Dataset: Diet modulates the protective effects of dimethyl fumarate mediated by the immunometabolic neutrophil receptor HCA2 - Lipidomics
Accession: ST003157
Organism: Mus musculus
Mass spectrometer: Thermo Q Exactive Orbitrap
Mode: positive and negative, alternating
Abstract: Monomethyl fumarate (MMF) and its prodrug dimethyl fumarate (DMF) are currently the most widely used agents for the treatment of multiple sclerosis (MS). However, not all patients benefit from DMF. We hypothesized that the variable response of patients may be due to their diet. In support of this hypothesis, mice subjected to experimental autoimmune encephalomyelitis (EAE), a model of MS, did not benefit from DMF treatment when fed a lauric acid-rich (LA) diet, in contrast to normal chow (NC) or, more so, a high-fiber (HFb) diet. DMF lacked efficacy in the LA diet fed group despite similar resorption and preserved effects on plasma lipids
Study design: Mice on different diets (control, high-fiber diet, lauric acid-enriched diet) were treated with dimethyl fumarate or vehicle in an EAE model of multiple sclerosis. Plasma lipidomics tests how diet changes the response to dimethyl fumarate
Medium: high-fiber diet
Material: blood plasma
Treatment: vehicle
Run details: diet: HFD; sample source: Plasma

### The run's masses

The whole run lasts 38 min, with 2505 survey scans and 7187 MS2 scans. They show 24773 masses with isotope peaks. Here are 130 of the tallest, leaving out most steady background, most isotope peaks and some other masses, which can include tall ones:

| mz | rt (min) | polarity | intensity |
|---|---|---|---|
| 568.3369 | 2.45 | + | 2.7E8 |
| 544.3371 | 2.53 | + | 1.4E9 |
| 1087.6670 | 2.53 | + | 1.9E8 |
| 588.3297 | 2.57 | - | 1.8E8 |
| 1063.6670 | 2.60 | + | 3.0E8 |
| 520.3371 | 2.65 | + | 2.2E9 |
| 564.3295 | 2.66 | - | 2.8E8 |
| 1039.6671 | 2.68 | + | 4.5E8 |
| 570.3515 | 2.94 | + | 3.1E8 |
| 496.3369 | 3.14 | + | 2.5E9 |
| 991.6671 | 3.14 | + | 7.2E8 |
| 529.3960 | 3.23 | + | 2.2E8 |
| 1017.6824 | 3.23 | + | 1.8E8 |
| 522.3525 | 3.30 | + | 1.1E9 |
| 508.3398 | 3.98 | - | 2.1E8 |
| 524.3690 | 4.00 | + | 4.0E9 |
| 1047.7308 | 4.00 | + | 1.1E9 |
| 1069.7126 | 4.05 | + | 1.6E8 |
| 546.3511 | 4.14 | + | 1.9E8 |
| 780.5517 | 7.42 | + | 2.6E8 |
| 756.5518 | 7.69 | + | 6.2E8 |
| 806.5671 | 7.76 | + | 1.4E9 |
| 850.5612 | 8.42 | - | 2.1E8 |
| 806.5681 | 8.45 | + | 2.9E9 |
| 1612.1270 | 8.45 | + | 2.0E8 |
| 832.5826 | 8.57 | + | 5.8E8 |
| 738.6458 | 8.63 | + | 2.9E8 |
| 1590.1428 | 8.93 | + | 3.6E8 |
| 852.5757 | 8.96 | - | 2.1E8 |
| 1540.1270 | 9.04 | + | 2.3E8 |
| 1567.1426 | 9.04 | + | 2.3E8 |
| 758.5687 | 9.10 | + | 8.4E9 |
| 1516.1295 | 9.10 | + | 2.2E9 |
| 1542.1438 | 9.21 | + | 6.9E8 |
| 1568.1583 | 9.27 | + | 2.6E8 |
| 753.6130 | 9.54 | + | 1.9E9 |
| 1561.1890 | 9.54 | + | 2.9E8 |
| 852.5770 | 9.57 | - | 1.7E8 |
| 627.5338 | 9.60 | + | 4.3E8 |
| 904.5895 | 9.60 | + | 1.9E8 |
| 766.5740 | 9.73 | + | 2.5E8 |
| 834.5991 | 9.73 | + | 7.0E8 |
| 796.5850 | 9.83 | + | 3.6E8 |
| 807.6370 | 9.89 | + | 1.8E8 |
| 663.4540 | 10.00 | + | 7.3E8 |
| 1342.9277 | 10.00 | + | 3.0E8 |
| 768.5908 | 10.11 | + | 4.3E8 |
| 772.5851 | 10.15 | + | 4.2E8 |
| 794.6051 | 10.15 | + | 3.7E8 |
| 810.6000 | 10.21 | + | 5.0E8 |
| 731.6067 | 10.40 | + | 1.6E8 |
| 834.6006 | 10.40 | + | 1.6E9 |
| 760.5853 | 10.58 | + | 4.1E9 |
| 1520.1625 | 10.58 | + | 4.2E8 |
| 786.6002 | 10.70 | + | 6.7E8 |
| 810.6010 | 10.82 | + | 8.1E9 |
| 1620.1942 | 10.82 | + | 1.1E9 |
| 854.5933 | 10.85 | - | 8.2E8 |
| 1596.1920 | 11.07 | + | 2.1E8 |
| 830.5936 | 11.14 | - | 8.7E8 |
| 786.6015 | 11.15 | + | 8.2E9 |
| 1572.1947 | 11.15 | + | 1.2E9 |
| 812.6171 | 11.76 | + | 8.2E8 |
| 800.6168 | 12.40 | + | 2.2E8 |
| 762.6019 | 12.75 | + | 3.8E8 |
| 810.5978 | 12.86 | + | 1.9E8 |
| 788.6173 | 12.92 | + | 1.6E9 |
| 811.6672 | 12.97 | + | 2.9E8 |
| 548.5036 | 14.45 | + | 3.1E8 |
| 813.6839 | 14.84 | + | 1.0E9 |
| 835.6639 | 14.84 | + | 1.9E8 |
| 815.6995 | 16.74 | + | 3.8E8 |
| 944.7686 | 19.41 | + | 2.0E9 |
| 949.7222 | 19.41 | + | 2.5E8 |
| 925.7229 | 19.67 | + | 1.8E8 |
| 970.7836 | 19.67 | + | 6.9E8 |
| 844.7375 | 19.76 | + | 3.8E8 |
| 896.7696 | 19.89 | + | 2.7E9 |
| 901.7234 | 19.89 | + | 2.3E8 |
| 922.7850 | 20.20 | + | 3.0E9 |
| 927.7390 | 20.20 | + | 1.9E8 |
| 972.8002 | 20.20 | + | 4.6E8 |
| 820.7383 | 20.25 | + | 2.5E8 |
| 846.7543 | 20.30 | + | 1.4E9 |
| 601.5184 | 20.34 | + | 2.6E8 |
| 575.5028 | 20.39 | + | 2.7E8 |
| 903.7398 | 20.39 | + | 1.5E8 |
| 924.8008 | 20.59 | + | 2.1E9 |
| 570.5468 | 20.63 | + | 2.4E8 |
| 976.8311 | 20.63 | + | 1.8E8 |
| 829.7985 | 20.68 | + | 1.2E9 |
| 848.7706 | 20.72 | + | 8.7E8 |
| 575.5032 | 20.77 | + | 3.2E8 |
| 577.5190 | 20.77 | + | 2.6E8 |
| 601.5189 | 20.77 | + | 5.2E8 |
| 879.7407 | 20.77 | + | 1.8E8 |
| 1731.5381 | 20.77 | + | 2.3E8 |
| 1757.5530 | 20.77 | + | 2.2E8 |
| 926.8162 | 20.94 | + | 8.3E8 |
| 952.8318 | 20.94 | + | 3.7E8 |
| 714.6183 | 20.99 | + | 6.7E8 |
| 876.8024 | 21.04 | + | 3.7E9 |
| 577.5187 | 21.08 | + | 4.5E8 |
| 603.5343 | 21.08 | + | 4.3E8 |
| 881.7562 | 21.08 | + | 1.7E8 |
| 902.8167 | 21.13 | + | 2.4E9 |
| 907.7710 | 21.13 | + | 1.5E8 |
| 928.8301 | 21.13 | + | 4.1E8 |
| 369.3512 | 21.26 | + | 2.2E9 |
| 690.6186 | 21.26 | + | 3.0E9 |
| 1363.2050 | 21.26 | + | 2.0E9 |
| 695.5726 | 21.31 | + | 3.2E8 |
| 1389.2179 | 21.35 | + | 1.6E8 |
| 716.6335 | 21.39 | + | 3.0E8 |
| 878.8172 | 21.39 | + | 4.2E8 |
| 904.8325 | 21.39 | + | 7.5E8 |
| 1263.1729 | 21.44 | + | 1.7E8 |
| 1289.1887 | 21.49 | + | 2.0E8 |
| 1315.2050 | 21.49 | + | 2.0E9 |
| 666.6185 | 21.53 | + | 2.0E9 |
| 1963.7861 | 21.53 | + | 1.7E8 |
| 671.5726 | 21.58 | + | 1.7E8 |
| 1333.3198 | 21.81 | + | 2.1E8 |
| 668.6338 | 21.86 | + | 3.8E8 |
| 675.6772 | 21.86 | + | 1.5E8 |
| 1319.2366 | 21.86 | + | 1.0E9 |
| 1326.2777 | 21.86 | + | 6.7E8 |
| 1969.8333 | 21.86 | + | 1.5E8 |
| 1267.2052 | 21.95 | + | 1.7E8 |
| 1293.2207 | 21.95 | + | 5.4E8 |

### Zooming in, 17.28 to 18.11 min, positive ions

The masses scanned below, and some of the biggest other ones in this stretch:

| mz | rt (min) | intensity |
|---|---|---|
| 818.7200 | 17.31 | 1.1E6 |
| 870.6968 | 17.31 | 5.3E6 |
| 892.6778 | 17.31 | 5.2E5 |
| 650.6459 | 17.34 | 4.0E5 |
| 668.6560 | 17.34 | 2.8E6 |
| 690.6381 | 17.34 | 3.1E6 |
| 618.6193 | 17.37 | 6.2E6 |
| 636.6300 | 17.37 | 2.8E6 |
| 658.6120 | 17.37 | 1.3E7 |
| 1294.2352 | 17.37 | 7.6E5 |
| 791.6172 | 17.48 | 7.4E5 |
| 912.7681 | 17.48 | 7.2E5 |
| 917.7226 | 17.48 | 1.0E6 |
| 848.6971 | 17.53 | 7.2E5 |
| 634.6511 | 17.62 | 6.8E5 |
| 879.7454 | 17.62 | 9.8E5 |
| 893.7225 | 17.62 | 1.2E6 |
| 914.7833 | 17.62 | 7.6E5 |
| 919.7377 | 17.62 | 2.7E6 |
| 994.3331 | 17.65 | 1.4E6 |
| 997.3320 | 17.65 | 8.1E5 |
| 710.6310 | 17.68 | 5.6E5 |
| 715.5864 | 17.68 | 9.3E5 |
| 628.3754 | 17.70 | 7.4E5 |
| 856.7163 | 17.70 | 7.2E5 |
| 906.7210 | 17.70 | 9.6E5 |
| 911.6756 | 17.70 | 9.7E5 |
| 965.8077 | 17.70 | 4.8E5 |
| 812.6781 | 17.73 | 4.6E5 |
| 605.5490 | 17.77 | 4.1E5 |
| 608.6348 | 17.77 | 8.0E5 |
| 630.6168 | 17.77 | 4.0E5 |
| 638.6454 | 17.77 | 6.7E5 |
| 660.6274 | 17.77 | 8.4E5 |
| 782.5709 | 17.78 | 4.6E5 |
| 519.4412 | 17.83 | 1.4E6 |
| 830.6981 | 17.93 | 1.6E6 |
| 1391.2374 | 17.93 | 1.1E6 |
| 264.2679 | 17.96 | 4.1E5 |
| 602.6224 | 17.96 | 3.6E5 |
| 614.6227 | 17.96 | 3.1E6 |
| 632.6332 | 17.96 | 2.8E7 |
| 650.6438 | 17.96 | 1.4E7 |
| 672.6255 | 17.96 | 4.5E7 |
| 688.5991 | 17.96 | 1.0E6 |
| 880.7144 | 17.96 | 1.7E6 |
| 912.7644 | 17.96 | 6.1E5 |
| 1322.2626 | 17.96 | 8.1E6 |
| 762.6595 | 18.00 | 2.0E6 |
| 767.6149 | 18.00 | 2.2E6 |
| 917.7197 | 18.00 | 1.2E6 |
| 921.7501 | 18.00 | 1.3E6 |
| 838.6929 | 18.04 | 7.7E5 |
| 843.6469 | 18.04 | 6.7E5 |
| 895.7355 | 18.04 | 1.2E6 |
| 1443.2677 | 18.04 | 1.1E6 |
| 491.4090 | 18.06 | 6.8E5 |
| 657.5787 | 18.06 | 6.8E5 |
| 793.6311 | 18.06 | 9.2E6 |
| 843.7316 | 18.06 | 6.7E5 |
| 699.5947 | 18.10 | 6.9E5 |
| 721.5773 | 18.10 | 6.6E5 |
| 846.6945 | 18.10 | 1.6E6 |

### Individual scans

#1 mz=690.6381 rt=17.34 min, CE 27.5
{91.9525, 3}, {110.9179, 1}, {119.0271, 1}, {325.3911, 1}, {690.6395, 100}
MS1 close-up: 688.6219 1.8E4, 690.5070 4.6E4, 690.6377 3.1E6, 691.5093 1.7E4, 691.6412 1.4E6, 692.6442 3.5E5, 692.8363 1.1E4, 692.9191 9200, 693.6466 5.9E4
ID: The ion is C42H85NNaO4+. This ion alone may not settle the call.

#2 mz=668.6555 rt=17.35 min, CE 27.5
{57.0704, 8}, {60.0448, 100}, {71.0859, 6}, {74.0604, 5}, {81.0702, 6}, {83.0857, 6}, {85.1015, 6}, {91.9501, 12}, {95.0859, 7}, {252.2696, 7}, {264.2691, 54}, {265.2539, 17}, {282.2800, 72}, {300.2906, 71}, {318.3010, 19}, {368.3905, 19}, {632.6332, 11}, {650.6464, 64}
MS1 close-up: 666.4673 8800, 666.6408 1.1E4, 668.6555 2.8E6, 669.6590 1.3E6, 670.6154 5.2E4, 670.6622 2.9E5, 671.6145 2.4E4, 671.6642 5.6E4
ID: A weak lead: Cer 42:0;O3, C42H85NO4, [M+H]+.
Fragment ions:
  57.0704 C4H9+
  60.0448 C2H6NO+
  71.0859 C5H11+
  74.0604 C3H8NO+
  81.0702 C6H9+
  83.0857 C6H11+
  85.1015 C6H13+
  95.0859 C7H11+
  252.2696 C17H34N+
  264.2691 C18H34N+
  265.2539 C18H33O+
  282.2800 C18H36NO+
  300.2906 C18H38NO2+
  318.3010 C18H40NO3+
  368.3905 C24H50NO+
  632.6332 C42H82NO2+ (2 H2O lost)
  650.6464 C42H84NO3+ (H2O lost)

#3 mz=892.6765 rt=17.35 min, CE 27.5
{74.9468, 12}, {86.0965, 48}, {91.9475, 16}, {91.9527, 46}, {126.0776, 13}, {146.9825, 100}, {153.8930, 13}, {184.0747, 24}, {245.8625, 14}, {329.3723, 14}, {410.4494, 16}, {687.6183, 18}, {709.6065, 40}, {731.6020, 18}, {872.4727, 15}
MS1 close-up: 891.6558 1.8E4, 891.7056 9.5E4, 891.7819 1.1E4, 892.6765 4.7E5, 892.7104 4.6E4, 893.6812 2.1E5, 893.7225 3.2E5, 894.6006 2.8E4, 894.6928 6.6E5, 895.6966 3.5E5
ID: Likely formula C50H96NO8P ([M+Na]+, ion C50H96NNaO8P+).
Fragment ions:
  86.0965 C5H12N+
  146.9825 C2H5NaO4P+

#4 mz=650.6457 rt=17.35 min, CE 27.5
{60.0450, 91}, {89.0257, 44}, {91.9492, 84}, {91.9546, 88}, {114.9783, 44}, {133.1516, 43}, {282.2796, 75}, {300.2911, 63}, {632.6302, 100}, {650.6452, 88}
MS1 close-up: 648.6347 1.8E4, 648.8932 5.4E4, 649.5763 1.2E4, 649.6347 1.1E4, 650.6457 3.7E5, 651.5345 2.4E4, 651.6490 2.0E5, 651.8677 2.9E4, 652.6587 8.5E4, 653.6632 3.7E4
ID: Comes out with scan 2, and the two masses fit one molecule, C42H85NO4, as [M+H]+ there and [M+H-H2O]+ here. The ion is then C42H84NO3+.

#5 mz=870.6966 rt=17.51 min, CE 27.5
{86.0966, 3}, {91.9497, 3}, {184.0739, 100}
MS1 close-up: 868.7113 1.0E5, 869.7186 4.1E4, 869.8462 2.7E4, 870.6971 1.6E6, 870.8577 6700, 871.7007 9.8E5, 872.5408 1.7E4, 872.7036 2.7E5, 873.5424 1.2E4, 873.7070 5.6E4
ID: Elutes with scan 3, and together they fit one molecule, C50H96NO8P, as [M+Na]+ there and [M+H]+ here. Lipid PC 42:2 (C50H96NO8P, [M+H]+); chains and positions are not fixed.
Fragment ions:
  184.0739 C5H15NO4P+

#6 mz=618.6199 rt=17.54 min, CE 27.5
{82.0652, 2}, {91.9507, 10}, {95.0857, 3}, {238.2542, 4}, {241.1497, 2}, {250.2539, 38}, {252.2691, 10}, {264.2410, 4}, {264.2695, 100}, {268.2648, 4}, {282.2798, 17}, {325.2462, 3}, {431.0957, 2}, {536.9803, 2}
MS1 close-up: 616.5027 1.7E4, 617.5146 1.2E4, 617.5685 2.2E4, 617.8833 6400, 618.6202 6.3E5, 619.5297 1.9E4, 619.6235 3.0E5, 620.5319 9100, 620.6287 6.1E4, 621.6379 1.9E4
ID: ceramide; Cer 41:1;O2; C41H81NO3; [M+H-H2O]+. Sum composition; the individual chains are not resolved.
Fragment ions:
  250.2539 C17H32N+
  252.2691 C17H34N+
  264.2695 C18H34N+
  268.2648 C17H34NO+
  282.2798 C18H36NO+

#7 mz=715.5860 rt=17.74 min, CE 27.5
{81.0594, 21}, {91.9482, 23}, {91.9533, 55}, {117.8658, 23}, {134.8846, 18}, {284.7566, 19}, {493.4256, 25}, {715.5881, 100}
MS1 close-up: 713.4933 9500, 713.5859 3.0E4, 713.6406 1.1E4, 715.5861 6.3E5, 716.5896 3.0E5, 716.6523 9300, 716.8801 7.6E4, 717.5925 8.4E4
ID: Best ion formula, uncertain: C43H80NaO6+. This scan alone may not settle the call. Some main peaks are unassigned, so the spectrum may be mixed.

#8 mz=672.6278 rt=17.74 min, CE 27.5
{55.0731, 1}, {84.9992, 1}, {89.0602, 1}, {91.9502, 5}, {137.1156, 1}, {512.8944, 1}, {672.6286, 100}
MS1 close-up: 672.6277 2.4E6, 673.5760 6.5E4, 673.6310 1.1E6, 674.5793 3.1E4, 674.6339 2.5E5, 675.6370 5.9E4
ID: Best ion formula, uncertain: C42H83NNaO3+. This ion alone may not settle the call.

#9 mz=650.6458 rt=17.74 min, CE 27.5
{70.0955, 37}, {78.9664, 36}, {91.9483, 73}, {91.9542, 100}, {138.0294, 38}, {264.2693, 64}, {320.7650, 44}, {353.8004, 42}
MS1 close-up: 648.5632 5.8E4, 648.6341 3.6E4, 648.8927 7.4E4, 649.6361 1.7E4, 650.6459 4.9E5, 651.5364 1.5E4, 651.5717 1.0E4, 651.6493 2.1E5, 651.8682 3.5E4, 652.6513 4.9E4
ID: Comes out with scan 8, and together they fit one molecule, C42H83NO3, as [M+Na]+ there and [M+H]+ here. The ion is then C42H84NO3+.

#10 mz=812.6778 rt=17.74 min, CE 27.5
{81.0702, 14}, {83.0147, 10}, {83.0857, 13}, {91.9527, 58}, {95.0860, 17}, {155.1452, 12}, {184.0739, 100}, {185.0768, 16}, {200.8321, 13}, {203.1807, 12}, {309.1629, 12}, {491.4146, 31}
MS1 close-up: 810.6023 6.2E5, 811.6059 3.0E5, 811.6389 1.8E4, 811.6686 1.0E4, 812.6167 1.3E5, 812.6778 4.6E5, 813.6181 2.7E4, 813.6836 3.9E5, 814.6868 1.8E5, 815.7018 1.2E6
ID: Small ions: 95.0860 C7H11+, 83.0857 C6H11+, 81.0702 C6H9+.

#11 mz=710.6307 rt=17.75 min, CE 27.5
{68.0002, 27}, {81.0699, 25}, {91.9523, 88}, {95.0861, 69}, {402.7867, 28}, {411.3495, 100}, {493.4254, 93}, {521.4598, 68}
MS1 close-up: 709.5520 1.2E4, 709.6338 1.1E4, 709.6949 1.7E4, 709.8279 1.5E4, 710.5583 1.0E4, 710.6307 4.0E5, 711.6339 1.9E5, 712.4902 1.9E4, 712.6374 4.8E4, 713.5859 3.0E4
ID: [M+NH4]+ of TG 40:1, C43H80O6 (rule-based lipid annotation).
Fragment ions:
  81.0699 C6H9+
  95.0861 C7H11+
  411.3495 C25H47O4+
  493.4254 C31H57O4+
  521.4598 C33H61O4+

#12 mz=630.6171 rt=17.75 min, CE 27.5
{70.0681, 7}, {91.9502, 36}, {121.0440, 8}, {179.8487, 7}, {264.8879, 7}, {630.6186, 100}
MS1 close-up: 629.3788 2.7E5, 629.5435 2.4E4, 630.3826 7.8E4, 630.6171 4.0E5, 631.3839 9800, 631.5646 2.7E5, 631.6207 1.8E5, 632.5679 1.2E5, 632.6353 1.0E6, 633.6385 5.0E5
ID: The ion is C40H81NNaO2+. This ion alone may not settle the call.

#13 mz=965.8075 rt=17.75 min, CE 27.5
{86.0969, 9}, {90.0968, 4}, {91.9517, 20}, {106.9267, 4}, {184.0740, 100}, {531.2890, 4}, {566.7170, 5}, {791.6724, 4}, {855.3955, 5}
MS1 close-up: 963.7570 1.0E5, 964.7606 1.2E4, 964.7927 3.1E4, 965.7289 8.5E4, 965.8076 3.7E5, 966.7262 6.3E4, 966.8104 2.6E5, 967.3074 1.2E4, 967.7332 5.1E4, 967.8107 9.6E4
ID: A weak lead: SM 52:4;O3, C57H109N2O7P, [M+H]+. This scan alone may not settle the call.
Fragment ions:
  86.0969 C5H12N+
  184.0740 C5H15NO4P+

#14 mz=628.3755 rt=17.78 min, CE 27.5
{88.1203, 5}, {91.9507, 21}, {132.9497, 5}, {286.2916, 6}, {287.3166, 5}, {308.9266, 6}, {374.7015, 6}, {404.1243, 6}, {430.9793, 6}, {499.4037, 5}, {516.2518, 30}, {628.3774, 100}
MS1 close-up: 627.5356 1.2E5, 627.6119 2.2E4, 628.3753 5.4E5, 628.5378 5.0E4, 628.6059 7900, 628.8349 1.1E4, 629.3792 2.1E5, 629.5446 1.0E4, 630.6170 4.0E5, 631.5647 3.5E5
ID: [M+H]+ of C38H49N3O5; best candidate, uncertain: Bemotrizinol, CCCCC(CC)COc1ccc(-c2nc(-c3ccc(OC)cc3)nc(-c3ccc(OCC(CC)CCCC)cc3O)n2)c(O)c1.

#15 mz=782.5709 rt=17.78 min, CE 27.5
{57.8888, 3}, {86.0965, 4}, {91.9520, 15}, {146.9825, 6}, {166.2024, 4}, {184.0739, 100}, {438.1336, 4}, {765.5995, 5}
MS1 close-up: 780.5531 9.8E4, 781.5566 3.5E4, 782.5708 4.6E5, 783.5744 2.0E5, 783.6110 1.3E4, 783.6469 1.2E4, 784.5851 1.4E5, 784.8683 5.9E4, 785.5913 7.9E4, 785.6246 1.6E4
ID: Likely the lipid PC 36:4 (C44H80NO8P, [M+H]+).
Fragment ions:
  86.0965 C5H12N+
  184.0739 C5H15NO4P+

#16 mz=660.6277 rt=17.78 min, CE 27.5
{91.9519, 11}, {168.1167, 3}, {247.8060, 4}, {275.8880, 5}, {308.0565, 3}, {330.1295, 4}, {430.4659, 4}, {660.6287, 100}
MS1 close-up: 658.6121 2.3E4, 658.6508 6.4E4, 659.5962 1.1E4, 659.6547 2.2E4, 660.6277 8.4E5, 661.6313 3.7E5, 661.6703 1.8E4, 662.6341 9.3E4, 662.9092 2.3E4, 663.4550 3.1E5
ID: The ion is C41H83NNaO3+. This ion alone may not settle the call.

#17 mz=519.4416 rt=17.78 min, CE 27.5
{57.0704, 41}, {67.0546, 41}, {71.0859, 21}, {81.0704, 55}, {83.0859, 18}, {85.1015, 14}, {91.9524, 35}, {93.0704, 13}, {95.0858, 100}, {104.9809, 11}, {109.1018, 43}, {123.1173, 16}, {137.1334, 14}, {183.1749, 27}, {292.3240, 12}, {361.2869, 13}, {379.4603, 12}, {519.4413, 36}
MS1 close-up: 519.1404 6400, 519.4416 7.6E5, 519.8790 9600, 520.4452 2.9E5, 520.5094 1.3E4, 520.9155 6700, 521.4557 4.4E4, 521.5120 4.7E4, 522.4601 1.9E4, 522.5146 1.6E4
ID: Best ion formula, uncertain: C33H59O4+.
Fragment ions:
  57.0704 C4H9+
  67.0546 C5H7+
  71.0859 C5H11+
  81.0704 C6H9+
  83.0859 C6H11+
  85.1015 C6H13+
  93.0704 C7H9+
  95.0858 C7H11+
  109.1018 C8H13+
  123.1173 C9H15+
  137.1334 C10H17+
  183.1749 C12H23O+
  519.4413 C33H59O4+ (precursor)

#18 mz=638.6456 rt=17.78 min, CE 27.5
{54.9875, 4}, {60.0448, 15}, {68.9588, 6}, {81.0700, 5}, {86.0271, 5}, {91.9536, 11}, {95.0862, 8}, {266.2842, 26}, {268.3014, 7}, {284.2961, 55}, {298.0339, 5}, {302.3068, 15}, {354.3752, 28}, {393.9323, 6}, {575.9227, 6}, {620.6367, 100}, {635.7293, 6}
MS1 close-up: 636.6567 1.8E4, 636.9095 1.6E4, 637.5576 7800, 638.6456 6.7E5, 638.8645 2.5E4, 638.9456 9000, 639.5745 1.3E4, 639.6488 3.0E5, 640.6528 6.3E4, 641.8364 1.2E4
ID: Likely the lipid Cer 41:0;O2 (C41H83NO3, [M+H]+).
Fragment ions:
  60.0448 C2H6NO+
  81.0700 C6H9+
  95.0862 C7H11+
  266.2842 C18H36N+
  268.3014 C18H38N+
  284.2961 C18H38NO+
  302.3068 C18H40NO2+
  354.3752 C23H48NO+
  620.6367 C41H82NO2+ (H2O lost)

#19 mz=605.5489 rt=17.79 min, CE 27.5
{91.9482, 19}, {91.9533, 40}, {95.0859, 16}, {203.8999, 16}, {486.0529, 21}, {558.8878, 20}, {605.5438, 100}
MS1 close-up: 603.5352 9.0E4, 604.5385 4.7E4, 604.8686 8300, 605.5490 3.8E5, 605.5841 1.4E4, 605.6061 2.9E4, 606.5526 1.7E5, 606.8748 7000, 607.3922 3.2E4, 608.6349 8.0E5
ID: Likely inorganic or metal-containing ion.

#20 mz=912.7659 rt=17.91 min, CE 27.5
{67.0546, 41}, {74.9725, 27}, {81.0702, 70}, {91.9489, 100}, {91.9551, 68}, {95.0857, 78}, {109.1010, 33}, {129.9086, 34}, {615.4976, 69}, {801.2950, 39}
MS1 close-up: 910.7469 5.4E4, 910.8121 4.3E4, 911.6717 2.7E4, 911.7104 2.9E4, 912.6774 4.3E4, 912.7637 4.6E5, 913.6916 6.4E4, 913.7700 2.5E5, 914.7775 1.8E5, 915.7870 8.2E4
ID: The ion is C57H102NO7+. Class: Glycerolipids. This scan alone may not settle the call.
Fragment ions:
  67.0546 C5H7+
  81.0702 C6H9+
  95.0857 C7H11+
  109.1010 C8H13+
  615.4976 C39H67O5+

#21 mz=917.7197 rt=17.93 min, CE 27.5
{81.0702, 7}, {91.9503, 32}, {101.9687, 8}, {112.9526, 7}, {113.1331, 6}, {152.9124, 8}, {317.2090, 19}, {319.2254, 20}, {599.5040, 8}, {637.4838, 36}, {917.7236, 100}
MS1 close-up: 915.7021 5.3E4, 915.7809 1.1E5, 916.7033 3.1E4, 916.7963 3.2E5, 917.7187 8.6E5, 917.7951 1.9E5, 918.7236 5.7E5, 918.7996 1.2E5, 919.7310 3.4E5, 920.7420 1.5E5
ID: Likely formula C57H98O7 ([M+Na]+, ion C57H98NaO7+). Class: Glycerolipids.
Fragment ions:
  81.0702 C6H9+
  113.1331 C8H17+
  317.2090 C18H30NaO3+
  917.7236 C57H98NaO7+ (precursor)

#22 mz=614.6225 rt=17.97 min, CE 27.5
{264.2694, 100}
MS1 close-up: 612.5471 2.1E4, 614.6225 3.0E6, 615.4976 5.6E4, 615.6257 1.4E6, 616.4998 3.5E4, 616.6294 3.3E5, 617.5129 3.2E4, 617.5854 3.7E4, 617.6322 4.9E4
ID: Likely formula C42H83NO3 ([M+H-2H2O]+, ion C42H80NO+).
Fragment ions:
  264.2694 C18H34N+

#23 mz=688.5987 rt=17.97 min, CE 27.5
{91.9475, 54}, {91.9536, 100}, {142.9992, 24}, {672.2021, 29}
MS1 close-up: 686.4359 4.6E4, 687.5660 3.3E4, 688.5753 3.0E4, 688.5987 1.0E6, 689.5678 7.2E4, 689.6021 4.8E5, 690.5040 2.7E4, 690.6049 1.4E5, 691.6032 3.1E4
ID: This mass peaks at the same time as that of scan 8, and together they fit one molecule, C42H83NO3, as [M+Na]+ there and [M+K]+ here. Going by this scan only: Likely inorganic or metal-containing ion.

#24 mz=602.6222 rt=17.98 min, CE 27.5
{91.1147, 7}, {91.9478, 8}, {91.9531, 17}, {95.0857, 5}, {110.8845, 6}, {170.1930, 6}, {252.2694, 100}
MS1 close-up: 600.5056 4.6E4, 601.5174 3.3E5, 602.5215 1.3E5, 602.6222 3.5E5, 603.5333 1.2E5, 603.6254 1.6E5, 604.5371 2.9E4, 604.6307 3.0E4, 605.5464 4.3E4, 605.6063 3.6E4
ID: Best ion formula, uncertain: C41H80NO+. This ion alone may not settle the call.
Fragment ions:
  95.0857 C7H11+
  252.2694 C17H34N+

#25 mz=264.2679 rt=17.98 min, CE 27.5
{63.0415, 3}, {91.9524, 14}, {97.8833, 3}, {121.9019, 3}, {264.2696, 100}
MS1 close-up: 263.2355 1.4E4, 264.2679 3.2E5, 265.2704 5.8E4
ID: Best ion formula, uncertain: C18H34N+. Possibly formed in the source.

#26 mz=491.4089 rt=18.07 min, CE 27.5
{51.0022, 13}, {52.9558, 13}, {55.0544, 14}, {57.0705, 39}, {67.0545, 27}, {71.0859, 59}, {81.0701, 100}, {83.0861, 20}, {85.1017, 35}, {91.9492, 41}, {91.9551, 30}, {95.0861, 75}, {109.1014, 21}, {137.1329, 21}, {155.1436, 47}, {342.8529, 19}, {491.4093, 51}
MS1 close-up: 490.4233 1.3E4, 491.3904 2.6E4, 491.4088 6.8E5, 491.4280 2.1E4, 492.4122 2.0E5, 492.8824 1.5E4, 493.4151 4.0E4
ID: The ion is C31H55O4+.
Fragment ions:
  55.0544 C4H7+
  57.0705 C4H9+
  67.0545 C5H7+
  71.0859 C5H11+
  81.0701 C6H9+
  83.0861 C6H11+
  85.1017 C6H13+
  95.0861 C7H11+
  109.1014 C8H13+
  137.1329 C10H17+
  155.1436 C10H19O+
  491.4093 C31H55O4+ (precursor)

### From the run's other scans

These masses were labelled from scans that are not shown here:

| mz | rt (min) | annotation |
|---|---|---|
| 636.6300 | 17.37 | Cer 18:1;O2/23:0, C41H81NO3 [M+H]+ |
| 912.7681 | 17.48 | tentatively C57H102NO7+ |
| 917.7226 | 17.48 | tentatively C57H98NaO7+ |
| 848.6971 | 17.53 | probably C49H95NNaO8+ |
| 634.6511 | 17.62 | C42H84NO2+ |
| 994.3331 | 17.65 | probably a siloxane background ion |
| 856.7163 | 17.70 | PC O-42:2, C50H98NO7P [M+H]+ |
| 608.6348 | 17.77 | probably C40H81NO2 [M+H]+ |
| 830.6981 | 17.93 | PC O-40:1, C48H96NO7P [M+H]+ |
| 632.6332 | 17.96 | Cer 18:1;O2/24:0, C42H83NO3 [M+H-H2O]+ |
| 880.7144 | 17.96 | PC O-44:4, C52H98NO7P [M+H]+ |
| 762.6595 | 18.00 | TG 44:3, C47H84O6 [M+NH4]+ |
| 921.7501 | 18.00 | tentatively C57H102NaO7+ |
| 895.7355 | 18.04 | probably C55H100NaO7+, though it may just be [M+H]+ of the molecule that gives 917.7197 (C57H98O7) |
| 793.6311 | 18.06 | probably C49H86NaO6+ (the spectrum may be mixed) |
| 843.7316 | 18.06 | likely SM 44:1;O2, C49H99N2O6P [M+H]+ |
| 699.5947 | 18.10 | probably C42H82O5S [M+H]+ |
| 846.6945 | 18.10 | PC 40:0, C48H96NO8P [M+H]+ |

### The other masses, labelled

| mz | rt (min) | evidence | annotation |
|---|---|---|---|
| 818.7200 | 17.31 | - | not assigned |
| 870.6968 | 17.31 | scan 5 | PC 42:2, C50H96NO8P [M+H]+ |
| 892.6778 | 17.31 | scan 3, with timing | probably [M+Na]+ of the molecule that gives 870.6968 (PC 42:2) |
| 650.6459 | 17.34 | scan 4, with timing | probably [M+H-H2O]+ of the molecule that gives 668.6560 (tentatively Cer 42:0;O3) |
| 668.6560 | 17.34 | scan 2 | tentatively Cer 42:0;O3, C42H85NO4 [M+H]+ |
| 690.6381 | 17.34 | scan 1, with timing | probably [M+Na]+ of the molecule that gives 668.6560 (tentatively Cer 42:0;O3) |
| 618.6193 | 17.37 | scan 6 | Cer 41:1;O2, C41H81NO3 [M+H-H2O]+ |
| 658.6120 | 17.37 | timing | probably [M+Na]+ of the molecule that gives 636.6300 (Cer 18:1;O2/23:0) |
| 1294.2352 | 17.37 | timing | probably [2M+Na]+ of the molecule that gives 636.6300 (Cer 18:1;O2/23:0) |
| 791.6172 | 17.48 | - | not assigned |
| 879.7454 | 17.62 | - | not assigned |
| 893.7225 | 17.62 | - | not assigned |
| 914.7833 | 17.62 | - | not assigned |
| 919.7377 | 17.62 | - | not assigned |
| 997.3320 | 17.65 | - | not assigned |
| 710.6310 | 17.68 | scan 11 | TG 40:1, C43H80O6 [M+NH4]+ |
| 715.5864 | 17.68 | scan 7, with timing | probably [M+Na]+ of the molecule that gives 710.6310 (TG 40:1) |
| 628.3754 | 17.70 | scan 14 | tentatively Bemotrizinol, C38H49N3O5 [M+H]+, usually a lab contaminant |
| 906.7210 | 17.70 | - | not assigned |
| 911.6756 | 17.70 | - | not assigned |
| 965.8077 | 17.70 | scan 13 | tentatively SM 52:4;O3, C57H109N2O7P [M+H]+ |
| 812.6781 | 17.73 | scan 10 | not assigned |
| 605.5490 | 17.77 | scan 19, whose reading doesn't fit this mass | not assigned |
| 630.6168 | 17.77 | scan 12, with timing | probably [M+Na]+ of the molecule that gives 608.6348 (C40H81NO2) |
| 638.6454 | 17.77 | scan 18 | likely Cer 41:0;O2, C41H83NO3 [M+H]+ |
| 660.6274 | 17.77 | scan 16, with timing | probably [M+Na]+ of the molecule that gives 638.6454 (likely Cer 41:0;O2) |
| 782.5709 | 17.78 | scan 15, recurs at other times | likely PC 36:4, C44H80NO8P [M+H]+ (perhaps background, or a peak's tail) |
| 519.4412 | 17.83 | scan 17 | tentatively C33H59O4+ |
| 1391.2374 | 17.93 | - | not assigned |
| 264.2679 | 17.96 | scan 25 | tentatively C18H34N+ |
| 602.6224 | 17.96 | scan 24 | tentatively C41H80NO+ |
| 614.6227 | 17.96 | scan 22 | probably C42H83NO3 [M+H-2H2O]+ |
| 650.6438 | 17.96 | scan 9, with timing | probably [M+H]+ of the molecule that gives 672.6255 (tentatively C42H83NO3) |
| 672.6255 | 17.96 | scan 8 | tentatively C42H83NNaO3+, which with 650.6438 and 688.5991 fits [M+Na]+ of C42H83NO3 |
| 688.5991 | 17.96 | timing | probably [M+K]+ of the molecule that gives 672.6255 (tentatively C42H83NO3) |
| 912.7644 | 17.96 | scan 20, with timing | probably [M+NH4]+ of the molecule that gives 917.7197 (C57H98O7) |
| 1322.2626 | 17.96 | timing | probably [2M+Na]+ of the molecule that gives 632.6332 (Cer 18:1;O2/24:0) |
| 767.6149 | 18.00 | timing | probably [M+Na]+ of the molecule that gives 762.6595 (TG 44:3) |
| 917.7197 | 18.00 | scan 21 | probably C57H98O7 [M+Na]+ |
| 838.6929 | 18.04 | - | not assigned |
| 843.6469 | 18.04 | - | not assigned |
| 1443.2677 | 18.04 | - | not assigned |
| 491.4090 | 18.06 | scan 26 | C31H55O4+ |
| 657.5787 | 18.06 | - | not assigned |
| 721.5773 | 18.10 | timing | probably [M+Na]+ of the molecule that gives 699.5947 (C42H82O5S) |

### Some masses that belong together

- At 17.31 min, 2 masses probably come from one molecule, PC 42:2 (C50H96NO8P): 870.6968 [M+H]+ and 892.6778 [M+Na]+.
- At 17.34 min, 3 masses probably come from one molecule, tentatively Cer 42:0;O3 (C42H85NO4): 668.6560 [M+H]+, 690.6381 [M+Na]+ and 650.6459 [M+H-H2O]+.
- At 17.37 min, 3 masses probably come from one molecule, Cer 18:1;O2/23:0 (C41H81NO3): 636.6300 [M+H]+, 658.6120 [M+Na]+ and 1294.2352 [2M+Na]+.
- At 17.68 min, 2 masses probably come from one molecule, TG 40:1 (C43H80O6): 710.6310 [M+NH4]+ and 715.5864 [M+Na]+.
- At 17.77 min, 2 masses probably come from one molecule, likely Cer 41:0;O2 (C41H83NO3): 638.6454 [M+H]+ and 660.6274 [M+Na]+.
- At 17.77 min, 2 masses probably come from one molecule, C40H81NO2: 608.6348 [M+H]+ and 630.6168 [M+Na]+.
- At 17.96 min, 2 masses probably come from one molecule, Cer 18:1;O2/24:0 (C42H83NO3): 632.6332 [M+H-H2O]+ and 1322.2626 [2M+Na]+.
- At 17.96 min, 3 masses probably come from one molecule, C42H83NO3: 672.6255 [M+Na]+, 650.6438 [M+H]+ and 688.5991 [M+K]+.
- At 18.00 min, 2 masses probably come from one molecule, TG 44:3 (C47H84O6): 762.6595 [M+NH4]+ and 767.6149 [M+Na]+.
- At 18.00 min, 2 masses probably come from one molecule, C57H98O7: 917.7197 [M+Na]+ and 912.7644 [M+NH4]+.
- At 18.10 min, 2 masses probably come from one molecule, C42H82O5S: 699.5947 [M+H]+ and 721.5773 [M+Na]+.